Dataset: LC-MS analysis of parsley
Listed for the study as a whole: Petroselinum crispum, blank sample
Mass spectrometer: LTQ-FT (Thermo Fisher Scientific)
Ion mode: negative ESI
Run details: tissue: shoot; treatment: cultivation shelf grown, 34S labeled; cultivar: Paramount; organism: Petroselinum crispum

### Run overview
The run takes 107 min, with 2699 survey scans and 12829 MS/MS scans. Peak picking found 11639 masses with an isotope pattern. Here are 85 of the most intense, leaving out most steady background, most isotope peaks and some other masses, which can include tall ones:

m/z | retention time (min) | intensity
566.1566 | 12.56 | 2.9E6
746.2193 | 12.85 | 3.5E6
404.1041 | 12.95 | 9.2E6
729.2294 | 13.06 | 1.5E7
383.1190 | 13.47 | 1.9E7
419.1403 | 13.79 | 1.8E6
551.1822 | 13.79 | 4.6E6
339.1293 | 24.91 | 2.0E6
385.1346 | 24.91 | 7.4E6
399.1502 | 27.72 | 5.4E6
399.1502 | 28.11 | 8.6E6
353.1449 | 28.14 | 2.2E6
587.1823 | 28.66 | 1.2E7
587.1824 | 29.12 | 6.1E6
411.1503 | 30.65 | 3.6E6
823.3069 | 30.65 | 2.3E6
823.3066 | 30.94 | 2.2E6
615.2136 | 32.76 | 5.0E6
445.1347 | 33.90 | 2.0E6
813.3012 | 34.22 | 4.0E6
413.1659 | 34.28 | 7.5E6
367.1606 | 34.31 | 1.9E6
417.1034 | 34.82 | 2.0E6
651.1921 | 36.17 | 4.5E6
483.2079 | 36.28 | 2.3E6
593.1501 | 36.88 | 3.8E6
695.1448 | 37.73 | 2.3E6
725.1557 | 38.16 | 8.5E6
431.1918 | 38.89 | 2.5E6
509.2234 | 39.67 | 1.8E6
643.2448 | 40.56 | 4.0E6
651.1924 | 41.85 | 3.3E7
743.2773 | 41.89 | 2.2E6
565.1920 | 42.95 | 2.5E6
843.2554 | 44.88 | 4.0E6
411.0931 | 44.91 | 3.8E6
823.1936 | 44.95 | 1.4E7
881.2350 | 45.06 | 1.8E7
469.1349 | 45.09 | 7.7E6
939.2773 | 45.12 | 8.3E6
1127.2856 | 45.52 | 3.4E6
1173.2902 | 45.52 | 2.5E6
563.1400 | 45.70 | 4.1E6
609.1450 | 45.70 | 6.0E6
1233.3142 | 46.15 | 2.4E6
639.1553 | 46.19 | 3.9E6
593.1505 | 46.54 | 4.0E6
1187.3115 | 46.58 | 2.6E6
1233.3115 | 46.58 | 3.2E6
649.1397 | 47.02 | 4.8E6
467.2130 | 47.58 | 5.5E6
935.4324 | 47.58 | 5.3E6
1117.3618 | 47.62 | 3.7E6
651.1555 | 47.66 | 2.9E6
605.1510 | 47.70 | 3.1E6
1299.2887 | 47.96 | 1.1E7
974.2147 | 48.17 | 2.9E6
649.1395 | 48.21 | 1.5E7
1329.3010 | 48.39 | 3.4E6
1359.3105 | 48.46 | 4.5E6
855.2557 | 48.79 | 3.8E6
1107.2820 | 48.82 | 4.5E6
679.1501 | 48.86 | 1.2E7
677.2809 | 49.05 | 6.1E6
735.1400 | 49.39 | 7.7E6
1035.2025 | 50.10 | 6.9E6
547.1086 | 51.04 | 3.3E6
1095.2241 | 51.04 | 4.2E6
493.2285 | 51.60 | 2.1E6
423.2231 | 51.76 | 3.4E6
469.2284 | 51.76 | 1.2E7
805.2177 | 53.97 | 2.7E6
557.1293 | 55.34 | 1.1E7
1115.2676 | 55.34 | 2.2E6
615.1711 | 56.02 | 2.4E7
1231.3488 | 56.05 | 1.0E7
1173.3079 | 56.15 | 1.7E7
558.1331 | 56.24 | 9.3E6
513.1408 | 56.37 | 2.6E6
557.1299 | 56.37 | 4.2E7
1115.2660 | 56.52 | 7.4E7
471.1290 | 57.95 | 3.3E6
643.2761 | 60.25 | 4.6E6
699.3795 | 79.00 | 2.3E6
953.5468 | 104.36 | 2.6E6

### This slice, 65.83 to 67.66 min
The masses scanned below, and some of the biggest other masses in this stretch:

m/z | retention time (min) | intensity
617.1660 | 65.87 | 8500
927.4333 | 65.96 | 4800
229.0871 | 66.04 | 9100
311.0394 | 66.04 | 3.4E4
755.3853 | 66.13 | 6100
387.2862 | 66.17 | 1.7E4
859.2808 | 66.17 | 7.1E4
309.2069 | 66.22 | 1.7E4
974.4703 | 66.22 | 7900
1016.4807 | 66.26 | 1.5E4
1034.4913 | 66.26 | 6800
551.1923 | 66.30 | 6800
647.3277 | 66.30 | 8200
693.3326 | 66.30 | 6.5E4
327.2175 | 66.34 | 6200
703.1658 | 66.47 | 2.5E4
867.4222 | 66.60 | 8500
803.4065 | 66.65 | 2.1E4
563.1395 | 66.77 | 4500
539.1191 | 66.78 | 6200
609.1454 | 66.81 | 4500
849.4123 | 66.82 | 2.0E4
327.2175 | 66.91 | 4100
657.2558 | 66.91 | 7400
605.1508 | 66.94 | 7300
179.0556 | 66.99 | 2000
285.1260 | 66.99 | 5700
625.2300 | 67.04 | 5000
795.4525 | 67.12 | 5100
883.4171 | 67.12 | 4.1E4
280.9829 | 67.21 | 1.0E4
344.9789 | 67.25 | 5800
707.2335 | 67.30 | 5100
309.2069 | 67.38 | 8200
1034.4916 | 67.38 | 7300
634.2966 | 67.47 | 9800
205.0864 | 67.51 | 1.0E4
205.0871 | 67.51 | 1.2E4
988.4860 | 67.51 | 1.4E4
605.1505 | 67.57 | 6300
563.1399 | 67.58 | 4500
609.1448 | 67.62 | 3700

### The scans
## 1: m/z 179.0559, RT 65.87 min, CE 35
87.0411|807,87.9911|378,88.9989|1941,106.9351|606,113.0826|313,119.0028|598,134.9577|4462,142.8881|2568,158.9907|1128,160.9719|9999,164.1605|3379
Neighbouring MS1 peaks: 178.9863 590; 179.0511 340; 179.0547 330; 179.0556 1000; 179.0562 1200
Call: Ion formula probably C6H11O6-. Some main peaks are unassigned, so the spectrum may be mixed. The spectrum may be mixed.

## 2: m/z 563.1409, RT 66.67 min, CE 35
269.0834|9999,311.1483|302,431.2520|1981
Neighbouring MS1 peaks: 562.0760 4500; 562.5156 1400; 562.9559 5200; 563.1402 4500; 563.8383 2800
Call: Ion formula probably C26H27O14-. Another ion of the same compound would help confirm this. The spectrum may be mixed.

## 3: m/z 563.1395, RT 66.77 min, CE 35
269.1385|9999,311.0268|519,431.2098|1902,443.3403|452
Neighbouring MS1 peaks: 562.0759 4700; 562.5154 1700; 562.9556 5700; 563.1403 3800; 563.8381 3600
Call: Ion formula probably C26H27O14-. Another ion of the same compound would help confirm this. The spectrum may be mixed.
Assigned peaks:
- 311.0268 = C9H11O12-
- 269.1385 = C14H21O5-

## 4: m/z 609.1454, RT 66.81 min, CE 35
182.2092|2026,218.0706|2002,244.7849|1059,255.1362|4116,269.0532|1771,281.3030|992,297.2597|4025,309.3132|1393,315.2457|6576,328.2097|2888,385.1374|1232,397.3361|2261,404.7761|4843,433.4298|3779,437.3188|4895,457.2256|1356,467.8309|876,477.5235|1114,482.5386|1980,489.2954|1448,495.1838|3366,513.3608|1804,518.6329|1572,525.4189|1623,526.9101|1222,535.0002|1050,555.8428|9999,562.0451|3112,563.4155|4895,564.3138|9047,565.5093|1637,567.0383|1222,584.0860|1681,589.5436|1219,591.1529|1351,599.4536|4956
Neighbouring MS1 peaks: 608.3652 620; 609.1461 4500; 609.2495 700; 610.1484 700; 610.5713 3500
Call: Ion formula probably C27H29O16-. This scan alone may not settle the call. Some main peaks are unassigned, so the spectrum may be mixed.

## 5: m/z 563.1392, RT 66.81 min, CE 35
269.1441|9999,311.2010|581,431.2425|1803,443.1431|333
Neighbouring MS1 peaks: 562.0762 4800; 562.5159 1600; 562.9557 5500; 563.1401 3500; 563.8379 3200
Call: Ion formula probably C26H27O14-. Another ion of the same compound would help confirm this. Some main peaks are unassigned, so the spectrum may be mixed. The spectrum may be mixed.

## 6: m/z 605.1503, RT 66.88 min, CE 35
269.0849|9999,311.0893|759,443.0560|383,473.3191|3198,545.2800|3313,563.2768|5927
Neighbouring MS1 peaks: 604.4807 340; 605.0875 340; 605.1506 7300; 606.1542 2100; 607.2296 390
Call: Composition C28H29O15-; not identified further. This scan alone may not settle the call. Some main peaks are unassigned, so the spectrum may be mixed.

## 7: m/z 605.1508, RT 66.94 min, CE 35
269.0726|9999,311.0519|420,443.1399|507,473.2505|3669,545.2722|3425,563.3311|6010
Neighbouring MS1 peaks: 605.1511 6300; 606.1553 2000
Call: Composition C28H29O15-; not identified further. This scan alone may not settle the call. Some main peaks are unassigned, so the spectrum may be mixed.

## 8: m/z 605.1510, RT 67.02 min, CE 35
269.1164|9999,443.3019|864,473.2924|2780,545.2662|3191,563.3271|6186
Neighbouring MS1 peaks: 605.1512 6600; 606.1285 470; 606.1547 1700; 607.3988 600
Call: Composition C28H29O15-; not identified further. This scan alone may not settle the call. Some main peaks are unassigned, so the spectrum may be mixed.

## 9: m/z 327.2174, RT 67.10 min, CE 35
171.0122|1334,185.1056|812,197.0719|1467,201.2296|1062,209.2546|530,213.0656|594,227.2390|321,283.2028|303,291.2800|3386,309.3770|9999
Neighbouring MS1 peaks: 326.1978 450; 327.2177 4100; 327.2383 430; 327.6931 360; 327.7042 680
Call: Ion formula probably C18H31O5-. Some main peaks are unassigned, so the spectrum may be mixed.

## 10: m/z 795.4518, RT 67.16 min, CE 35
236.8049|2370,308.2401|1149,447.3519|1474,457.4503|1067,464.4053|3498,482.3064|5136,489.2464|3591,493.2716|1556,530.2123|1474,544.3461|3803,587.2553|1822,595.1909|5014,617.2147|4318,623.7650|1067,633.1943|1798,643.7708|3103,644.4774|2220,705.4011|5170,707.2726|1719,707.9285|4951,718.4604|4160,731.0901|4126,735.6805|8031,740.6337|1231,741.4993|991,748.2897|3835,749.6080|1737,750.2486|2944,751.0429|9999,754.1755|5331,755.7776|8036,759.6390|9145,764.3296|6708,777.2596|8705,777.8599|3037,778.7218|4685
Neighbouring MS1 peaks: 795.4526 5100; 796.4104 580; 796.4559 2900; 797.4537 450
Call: Ion formula probably C42H67O14-. Some main peaks are unassigned, so the spectrum may be mixed.

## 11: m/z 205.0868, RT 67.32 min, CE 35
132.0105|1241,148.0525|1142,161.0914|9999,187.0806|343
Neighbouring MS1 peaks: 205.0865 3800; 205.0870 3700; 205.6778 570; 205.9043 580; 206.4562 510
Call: Ion formula probably C12H13O3-. Some main peaks are unassigned, so the spectrum may be mixed. The spectrum may be mixed.

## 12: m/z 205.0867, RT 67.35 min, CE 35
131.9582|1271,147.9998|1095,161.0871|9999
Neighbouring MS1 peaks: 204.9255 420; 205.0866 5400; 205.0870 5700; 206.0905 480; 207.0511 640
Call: Ion formula probably C12H13O3-. This scan alone may not settle the call. Some main peaks are unassigned, so the spectrum may be mixed. The spectrum may be mixed.

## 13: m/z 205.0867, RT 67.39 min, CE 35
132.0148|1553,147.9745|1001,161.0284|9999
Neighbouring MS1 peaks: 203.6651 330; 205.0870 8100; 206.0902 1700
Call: Ion formula probably C12H13O3-. Some main peaks are unassigned, so the spectrum may be mixed.

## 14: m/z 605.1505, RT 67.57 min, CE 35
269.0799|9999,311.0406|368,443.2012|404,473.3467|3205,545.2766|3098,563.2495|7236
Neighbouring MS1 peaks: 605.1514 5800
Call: Composition C28H29O15-; not identified further. This scan alone may not settle the call. Some main peaks are unassigned, so the spectrum may be mixed.

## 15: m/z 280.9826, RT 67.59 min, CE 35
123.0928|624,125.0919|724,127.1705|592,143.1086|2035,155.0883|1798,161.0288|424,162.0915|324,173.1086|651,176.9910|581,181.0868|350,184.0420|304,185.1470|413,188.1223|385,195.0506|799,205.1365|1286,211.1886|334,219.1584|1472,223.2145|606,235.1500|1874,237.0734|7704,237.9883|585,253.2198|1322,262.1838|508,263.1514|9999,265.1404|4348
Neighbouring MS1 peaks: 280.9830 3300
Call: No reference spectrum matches. No formula scored well.

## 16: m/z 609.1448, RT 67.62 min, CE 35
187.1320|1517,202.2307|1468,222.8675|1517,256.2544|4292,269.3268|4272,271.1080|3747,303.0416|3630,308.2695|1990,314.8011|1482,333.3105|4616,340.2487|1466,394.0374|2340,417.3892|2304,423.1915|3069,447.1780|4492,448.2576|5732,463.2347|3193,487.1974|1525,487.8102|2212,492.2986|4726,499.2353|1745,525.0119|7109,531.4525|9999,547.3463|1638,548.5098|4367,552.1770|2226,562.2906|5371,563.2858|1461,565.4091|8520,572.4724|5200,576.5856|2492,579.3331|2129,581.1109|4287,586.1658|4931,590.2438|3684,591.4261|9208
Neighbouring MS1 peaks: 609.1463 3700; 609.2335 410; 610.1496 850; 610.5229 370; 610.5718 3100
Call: Ion formula probably C27H29O16-. Another ion of the same compound would help confirm this. Some main peaks are unassigned, so the spectrum may be mixed.

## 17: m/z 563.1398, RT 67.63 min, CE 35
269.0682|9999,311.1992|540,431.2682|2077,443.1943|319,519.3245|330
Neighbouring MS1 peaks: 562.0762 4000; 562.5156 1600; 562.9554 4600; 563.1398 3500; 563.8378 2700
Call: Composition C26H27O14-; not identified further. This scan alone may not settle the call. The spectrum may be mixed.

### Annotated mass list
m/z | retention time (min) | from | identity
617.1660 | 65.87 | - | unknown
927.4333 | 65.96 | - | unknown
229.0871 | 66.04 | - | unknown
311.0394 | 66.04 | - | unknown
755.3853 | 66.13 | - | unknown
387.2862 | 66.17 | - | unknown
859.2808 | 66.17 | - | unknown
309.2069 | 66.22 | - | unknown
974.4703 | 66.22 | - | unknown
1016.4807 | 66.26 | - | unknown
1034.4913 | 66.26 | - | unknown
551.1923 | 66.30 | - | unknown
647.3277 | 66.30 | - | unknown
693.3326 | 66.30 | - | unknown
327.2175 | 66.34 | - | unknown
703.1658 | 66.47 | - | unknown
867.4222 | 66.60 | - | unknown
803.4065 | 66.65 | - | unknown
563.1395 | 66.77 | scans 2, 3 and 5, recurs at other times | tentatively C26H27O14- (the spectrum may be mixed) (perhaps background, or a peak's tail)
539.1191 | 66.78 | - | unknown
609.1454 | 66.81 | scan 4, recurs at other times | tentatively C27H29O16- (the spectrum may be mixed) (perhaps background, or a peak's tail)
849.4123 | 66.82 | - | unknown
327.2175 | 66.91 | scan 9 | tentatively C18H31O5- (the spectrum may be mixed)
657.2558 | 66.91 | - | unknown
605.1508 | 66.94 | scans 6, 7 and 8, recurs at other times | probably C28H29O15- (the spectrum may be mixed) (perhaps background, or a peak's tail)
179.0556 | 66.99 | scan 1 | tentatively C6H11O6- (the spectrum may be mixed)
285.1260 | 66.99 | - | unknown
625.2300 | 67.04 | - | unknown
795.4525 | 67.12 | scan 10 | tentatively C42H67O14- (the spectrum may be mixed)
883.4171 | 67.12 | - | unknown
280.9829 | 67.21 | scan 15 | unknown
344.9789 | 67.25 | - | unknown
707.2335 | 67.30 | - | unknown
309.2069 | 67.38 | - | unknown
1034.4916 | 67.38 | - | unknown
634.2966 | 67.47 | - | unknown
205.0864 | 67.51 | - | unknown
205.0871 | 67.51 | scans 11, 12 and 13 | tentatively C12H13O3- (the spectrum may be mixed)
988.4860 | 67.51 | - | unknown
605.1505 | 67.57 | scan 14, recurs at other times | probably C28H29O15- (the spectrum may be mixed) (perhaps background, or a peak's tail)
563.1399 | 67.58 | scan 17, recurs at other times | probably C26H27O14- (the spectrum may be mixed) (perhaps background, or a peak's tail)
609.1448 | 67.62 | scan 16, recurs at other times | tentatively C27H29O16- (the spectrum may be mixed) (perhaps background, or a peak's tail)